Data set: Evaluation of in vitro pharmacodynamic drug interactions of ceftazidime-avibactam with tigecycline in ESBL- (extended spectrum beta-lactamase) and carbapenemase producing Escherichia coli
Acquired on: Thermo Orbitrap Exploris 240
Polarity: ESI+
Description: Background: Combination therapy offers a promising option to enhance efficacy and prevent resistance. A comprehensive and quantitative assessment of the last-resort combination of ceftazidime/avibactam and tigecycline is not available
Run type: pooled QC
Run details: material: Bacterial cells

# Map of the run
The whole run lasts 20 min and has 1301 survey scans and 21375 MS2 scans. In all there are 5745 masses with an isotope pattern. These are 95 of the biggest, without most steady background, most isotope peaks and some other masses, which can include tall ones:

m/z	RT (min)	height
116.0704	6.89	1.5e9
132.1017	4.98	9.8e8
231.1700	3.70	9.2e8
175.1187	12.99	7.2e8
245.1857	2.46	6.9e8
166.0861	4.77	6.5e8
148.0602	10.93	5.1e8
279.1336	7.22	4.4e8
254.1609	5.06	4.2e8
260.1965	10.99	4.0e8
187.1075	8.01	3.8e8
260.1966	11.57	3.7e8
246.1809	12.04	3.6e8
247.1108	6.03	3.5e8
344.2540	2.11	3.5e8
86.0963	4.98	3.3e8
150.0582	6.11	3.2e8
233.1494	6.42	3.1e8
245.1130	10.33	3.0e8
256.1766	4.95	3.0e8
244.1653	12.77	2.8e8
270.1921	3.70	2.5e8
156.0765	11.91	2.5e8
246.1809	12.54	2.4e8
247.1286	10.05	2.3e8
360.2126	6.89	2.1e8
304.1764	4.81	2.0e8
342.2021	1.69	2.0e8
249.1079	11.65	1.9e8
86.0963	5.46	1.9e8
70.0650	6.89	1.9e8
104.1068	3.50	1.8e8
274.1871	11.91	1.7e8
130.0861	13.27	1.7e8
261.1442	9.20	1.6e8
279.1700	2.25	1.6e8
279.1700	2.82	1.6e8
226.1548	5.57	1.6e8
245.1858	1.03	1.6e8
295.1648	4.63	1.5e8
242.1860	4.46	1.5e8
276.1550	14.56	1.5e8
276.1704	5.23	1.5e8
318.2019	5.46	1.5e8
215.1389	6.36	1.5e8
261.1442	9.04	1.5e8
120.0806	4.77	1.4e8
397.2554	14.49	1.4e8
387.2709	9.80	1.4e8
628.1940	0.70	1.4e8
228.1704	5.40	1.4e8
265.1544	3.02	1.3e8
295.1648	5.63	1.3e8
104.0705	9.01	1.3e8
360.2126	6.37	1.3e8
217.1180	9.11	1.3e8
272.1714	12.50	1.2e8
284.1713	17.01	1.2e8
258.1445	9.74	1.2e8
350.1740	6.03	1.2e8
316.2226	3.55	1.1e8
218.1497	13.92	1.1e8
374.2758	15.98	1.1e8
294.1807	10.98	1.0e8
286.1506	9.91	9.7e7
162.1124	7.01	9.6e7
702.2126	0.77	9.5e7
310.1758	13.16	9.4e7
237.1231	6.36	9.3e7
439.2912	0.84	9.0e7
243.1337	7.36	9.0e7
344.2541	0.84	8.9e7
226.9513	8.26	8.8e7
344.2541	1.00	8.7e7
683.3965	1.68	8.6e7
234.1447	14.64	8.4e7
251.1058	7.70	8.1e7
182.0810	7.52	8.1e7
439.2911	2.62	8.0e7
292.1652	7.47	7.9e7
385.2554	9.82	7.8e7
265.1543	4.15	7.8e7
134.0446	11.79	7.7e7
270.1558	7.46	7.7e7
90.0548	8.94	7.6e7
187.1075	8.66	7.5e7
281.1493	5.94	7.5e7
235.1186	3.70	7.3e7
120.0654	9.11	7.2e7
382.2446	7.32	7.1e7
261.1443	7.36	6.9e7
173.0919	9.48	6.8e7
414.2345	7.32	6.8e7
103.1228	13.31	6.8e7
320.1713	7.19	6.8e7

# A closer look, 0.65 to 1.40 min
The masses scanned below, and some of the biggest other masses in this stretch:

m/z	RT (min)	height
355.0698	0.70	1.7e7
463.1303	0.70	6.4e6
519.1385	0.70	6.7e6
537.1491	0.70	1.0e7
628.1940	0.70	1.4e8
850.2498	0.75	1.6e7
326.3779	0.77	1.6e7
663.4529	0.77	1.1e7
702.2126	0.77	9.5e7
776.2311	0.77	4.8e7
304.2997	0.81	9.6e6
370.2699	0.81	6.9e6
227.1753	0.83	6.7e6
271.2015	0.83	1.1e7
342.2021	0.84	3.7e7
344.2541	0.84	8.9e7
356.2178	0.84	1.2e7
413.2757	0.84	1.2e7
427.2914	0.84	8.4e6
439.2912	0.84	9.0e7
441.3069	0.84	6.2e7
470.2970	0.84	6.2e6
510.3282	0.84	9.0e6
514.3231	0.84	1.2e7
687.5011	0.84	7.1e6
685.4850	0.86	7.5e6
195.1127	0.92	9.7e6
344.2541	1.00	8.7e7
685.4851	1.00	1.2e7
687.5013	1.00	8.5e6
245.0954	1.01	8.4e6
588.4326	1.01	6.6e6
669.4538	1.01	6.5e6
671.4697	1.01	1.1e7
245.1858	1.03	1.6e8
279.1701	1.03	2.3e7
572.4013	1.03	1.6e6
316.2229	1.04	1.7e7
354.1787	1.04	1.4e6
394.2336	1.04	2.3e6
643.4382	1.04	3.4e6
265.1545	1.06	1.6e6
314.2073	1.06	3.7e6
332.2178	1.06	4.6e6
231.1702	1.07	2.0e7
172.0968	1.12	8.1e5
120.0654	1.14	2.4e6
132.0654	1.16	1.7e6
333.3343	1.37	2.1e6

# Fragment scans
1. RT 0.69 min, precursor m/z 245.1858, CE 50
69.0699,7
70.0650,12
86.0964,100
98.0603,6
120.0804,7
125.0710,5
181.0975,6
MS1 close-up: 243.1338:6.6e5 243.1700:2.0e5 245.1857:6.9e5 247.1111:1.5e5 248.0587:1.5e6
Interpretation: [M+H]+ of C12H24N2O3; a weak lead is H-Leu-Ile-OH, CCC(C)C(NC(=O)C(N)CC(C)C)C(=O)O or something close to it. (p = 0.57) Likely class: Carboxylic acids and derivatives.

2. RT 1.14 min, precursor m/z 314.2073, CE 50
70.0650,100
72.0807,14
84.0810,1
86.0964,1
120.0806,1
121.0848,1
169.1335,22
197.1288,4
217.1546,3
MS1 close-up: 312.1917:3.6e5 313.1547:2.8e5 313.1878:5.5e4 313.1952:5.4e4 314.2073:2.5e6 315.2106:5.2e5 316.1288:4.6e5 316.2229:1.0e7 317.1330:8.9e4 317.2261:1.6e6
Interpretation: [M+H]+ of C15H27N3O4; a weak lead is Pro-Val-Val, CC(C)C(NC(=O)C(NC(=O)C1CCCN1)C(C)C)C(=O)O or something close to it. (p = 0.67)

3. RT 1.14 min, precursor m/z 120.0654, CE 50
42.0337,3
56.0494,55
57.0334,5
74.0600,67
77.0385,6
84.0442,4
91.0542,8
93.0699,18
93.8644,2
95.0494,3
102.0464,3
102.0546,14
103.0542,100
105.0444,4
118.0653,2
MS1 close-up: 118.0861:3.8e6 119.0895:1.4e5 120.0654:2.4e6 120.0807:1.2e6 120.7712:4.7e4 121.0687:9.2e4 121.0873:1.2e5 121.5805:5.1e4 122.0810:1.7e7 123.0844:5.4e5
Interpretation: Precursor loses H2O to 102.0546, CH2O2 to 74.0600, CH2O2 + H2O to 56.0494. Composition C4H10NO3+; not identified further. (p = 1.00) Likely class: Carboxylic acids and derivatives.

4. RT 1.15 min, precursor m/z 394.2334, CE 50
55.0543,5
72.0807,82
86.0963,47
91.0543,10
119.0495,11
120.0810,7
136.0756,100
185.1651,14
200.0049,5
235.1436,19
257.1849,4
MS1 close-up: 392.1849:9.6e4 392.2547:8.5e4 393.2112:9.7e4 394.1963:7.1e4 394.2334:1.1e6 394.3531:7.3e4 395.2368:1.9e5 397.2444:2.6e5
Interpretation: [M+H]+ of C20H31N3O5; a weak lead is Tyr-Val-Leu, CC(C)CC(NC(=O)C(NC(=O)C(N)Cc1ccc(O)cc1)C(C)C)C(=O)O or something close to it. (p = 0.52).
Chance of each structure for C20H31N3O5 [M+H]+: Tyr-Val-Leu, CC(C)CC(NC(=O)C(NC(=O)C(N)Cc1ccc(O)cc1)C(C)C)C(=O)O, p=25%; Tyr-Val-Ile, CCC(C)C(NC(=O)C(NC(=O)C(N)Cc1ccc(O)cc1)C(C)C)C(=O)O, p=7%; something else, p=68%

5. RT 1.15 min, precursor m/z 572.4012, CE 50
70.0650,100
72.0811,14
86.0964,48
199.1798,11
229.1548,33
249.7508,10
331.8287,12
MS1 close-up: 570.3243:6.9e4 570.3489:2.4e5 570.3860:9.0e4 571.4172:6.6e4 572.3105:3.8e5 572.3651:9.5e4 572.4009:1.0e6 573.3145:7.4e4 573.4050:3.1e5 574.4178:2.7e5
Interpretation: Best ion formula, uncertain: C28H54N5O7+. This spectrum alone may not be enough to confirm it. (p = 0.83)

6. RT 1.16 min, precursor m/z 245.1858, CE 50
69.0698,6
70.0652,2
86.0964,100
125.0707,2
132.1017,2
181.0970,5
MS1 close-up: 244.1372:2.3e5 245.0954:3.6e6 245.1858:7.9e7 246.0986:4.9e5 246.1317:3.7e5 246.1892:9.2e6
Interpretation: [M+H]+ of C12H24N2O3; a weak lead is H-Leu-Ile-OH, CCC(C)C(NC(=O)C(N)CC(C)C)C(=O)O or something close to it. (p = 0.58) Likely class: Carboxylic acids and derivatives.

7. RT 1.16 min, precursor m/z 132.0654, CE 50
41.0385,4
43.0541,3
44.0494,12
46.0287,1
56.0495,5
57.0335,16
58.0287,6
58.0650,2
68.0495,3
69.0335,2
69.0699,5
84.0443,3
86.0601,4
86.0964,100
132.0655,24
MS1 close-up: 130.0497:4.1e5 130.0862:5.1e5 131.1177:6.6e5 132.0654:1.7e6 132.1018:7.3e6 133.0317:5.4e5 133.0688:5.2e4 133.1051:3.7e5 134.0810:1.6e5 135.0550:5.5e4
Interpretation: Composition C5H10NO3+; not identified further. Some main peaks are unassigned, so the spectrum may be mixed. The spectrum may be mixed.

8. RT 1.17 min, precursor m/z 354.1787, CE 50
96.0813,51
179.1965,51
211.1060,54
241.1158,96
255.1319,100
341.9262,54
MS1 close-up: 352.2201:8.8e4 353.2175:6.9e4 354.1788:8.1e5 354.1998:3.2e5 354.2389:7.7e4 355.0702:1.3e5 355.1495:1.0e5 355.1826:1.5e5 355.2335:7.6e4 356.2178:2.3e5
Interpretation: Composition C15H29KN3O4+; not identified further. Another ion of the same compound would help confirm this.

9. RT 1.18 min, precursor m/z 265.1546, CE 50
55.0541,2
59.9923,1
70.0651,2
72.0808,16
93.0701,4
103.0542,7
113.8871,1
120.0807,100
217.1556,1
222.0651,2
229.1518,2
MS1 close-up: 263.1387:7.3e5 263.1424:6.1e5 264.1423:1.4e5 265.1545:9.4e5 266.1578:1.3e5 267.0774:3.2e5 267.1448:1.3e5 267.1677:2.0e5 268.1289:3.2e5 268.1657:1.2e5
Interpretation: [M+H]+ of C14H20N2O3; probably Phenylalanylvaline, CC(C)C(NC(=O)C(N)Cc1ccccc1)C(=O)O or a near isomer. (p = 0.79) Likely class: Carboxylic acids and derivatives.

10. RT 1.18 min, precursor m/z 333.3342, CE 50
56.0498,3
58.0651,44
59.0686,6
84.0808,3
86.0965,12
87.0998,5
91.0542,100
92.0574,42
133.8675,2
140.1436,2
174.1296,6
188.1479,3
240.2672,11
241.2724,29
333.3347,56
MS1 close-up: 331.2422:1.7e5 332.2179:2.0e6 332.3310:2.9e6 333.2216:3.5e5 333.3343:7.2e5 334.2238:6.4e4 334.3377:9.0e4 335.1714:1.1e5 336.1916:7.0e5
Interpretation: [M]+ of C23H42N; probably Benzyl-dimethyl-tetradecylammonium, CCCCCCCCCCCCCC[N+](C)(C)Cc1ccccc1 or a near isomer. (p = 0.89) Likely class: Benzene and substituted derivatives. What was isolated is the M+1 isotope of that ion.

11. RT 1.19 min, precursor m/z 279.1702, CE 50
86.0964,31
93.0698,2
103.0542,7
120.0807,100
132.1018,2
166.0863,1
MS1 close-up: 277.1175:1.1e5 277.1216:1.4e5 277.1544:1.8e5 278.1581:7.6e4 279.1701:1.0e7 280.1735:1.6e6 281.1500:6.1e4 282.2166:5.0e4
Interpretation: [M+H]+ of C15H22N2O3; a weak lead is H-Phe-Leu-OH, CC(C)CC(NC(=O)C(N)Cc1ccccc1)C(=O)O or something close to it. (p = 0.55) Likely class: Carboxylic acids and derivatives.

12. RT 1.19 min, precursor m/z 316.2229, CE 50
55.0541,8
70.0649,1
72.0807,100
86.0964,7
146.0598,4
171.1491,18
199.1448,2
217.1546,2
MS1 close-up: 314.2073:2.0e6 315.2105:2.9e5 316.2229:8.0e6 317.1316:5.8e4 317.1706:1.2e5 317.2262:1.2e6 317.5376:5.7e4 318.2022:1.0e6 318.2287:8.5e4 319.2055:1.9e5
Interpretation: [M+H]+ of C15H29N3O4; probably CC(C)C(N)C(=O)NC(C(=O)NC(C(=O)O)C(C)C)C(C)C or a near isomer. (p = 0.77) Likely class: Polypeptides.

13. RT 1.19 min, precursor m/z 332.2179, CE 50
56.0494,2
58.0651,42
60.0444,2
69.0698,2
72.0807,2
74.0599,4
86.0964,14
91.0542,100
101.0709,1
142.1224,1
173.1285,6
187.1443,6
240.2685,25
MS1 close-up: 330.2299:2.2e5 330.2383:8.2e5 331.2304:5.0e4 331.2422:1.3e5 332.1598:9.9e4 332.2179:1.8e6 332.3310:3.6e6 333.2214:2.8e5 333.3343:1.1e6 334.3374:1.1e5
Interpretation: Ion C15H30N3O5+, likely [M+H]+ of C15H29N3O5; structure open. (p = 0.93) Likely class: Carboxylic acids and derivatives. This scan alone may not settle the call. The spectrum may be mixed.

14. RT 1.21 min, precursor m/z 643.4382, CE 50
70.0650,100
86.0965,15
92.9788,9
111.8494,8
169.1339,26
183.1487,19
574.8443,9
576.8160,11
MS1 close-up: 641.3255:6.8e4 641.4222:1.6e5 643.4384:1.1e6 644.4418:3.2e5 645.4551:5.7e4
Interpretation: Best ion formula, uncertain: C31H59N6O8+. (p = 0.57)

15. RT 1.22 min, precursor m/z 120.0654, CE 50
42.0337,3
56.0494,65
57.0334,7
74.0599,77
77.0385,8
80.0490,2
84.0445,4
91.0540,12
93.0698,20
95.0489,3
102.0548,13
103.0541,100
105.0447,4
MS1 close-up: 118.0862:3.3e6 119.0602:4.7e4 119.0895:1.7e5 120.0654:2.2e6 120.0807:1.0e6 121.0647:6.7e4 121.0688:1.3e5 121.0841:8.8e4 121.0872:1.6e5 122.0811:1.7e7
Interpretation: Precursor loses H2O to 102.0548, CH2O2 to 74.0599, CH2O2 + H2O to 56.0494. Composition C4H10NO3+; not identified further. (p = 1.00) Likely class: Carboxylic acids and derivatives.

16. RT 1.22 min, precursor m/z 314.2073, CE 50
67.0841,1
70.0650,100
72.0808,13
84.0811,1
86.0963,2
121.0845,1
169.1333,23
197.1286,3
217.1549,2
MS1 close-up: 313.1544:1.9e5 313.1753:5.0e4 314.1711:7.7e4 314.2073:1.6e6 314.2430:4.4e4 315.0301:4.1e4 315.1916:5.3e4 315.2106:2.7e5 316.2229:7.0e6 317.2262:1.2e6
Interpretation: [M+H]+ of C15H27N3O4; a weak lead is Pro-Val-Val, CC(C)C(NC(=O)C(NC(=O)C1CCCN1)C(C)C)C(=O)O or something close to it. (p = 0.67)

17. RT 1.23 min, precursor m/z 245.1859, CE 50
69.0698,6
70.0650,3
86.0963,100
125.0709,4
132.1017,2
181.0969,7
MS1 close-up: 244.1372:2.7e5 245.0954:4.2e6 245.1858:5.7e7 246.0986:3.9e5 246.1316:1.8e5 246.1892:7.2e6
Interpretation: [M+H]+ of C12H24N2O3; a weak lead is H-Leu-Ile-OH, CCC(C)C(NC(=O)C(N)CC(C)C)C(=O)O or something close to it. (p = 0.57) Likely class: Carboxylic acids and derivatives.

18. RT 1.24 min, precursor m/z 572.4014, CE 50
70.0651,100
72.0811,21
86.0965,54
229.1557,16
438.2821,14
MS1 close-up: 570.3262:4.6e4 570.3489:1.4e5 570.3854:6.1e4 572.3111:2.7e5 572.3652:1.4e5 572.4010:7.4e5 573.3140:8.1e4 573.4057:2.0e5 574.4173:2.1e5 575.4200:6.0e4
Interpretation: Best ion formula, uncertain: C28H54N5O7+. This spectrum alone may not be enough to confirm it. (p = 0.83)

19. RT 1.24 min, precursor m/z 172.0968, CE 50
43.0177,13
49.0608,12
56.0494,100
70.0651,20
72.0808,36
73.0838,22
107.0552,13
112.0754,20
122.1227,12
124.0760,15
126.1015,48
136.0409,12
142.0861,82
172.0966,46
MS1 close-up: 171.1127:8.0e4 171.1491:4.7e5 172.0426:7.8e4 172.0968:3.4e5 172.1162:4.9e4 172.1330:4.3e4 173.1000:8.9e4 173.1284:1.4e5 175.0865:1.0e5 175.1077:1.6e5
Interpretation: Precursor loses CH2O to 142.0861, C2H4O2 to 112.0754. Fragments with one fitting formula: 142.0861 C7H12NO2+, 112.0754 C6H10NO+, 72.0808 C4H10N+, 70.0651 C4H8N+, 56.0494 C3H6N+. Often a marker: 70.0651 (proline immonium); isomers are possible.

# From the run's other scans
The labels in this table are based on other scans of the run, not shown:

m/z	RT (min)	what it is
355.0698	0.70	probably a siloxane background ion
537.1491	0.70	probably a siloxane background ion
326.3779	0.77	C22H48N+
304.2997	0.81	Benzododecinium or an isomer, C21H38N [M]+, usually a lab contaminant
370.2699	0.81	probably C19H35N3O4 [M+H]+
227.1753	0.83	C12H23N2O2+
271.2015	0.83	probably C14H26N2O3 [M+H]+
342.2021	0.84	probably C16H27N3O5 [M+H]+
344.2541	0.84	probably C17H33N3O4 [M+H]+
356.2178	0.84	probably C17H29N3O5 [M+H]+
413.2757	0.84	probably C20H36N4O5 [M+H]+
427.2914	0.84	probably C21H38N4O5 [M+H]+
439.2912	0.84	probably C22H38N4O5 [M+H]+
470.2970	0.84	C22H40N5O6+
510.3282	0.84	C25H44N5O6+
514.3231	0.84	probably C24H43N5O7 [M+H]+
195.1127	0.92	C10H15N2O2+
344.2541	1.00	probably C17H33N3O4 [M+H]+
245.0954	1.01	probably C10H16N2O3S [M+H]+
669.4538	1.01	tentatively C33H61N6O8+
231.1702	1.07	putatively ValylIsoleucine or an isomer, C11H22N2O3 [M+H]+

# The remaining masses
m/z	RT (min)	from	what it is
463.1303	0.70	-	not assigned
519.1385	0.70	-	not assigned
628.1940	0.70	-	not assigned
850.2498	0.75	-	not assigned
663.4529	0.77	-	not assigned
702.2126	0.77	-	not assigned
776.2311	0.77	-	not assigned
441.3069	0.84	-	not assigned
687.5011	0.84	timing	probably [2M+H]+ of the molecule that gives 344.2541 (C17H33N3O4)
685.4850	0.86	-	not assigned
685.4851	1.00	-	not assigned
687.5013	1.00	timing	probably [2M+H]+ of the molecule that gives 344.2541 (C17H33N3O4)
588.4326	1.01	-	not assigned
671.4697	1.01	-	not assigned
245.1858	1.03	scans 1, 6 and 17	tentatively H-Leu-Ile-OH or an isomer, C12H24N2O3 [M+H]+
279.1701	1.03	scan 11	tentatively H-Phe-Leu-OH or an isomer, C15H22N2O3 [M+H]+
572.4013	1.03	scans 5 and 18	tentatively C28H54N5O7+
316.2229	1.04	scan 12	likely CC(C)C(N)C(=O)NC(C(=O)NC(C(=O)O)C(C)C)C(C)C or an isomer, C15H29N3O4 [M+H]+
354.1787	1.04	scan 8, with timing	probably [M+K]+ of the molecule that gives 316.2229 (likely CC(C)C(N)C(=O)NC(C(=O)NC(C(=O)O)C(C)C)C(C)C or an isomer)
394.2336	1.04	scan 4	tentatively Tyr-Val-Leu or an isomer, C20H31N3O5 [M+H]+
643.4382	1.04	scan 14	tentatively C31H59N6O8+
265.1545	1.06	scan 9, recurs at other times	likely Phenylalanylvaline or an isomer, C14H20N2O3 [M+H]+ (perhaps background, or a peak's tail)
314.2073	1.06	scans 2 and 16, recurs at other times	tentatively Pro-Val-Val or an isomer, C15H27N3O4 [M+H]+ (perhaps background, or a peak's tail)
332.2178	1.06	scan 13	probably C15H29N3O5 [M+H]+ (the spectrum may be mixed)
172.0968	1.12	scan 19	not assigned
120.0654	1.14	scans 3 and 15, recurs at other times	C4H10NO3+ (perhaps background, or a peak's tail)
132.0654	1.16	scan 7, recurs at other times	probably C5H10NO3+ (the spectrum may be mixed) (perhaps background, or a peak's tail)
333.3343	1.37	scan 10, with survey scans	probably an isotope peak of 332.3310

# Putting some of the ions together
- At 0.84 min, 2 masses probably come from one molecule, C17H33N3O4: 344.2541 [M+H]+ and 687.5011 [2M+H]+.
- At 1.00 min, 2 masses probably come from one molecule, C17H33N3O4: 344.2541 [M+H]+ and 687.5013 [2M+H]+.
- At 1.04 min, 2 masses probably come from one molecule, likely CC(C)C(N)C(=O)NC(C(=O)NC(C(=O)O)C(C)C)C(C)C or an isomer (C15H29N3O4): 316.2229 [M+H]+ and 354.1787 [M+K]+.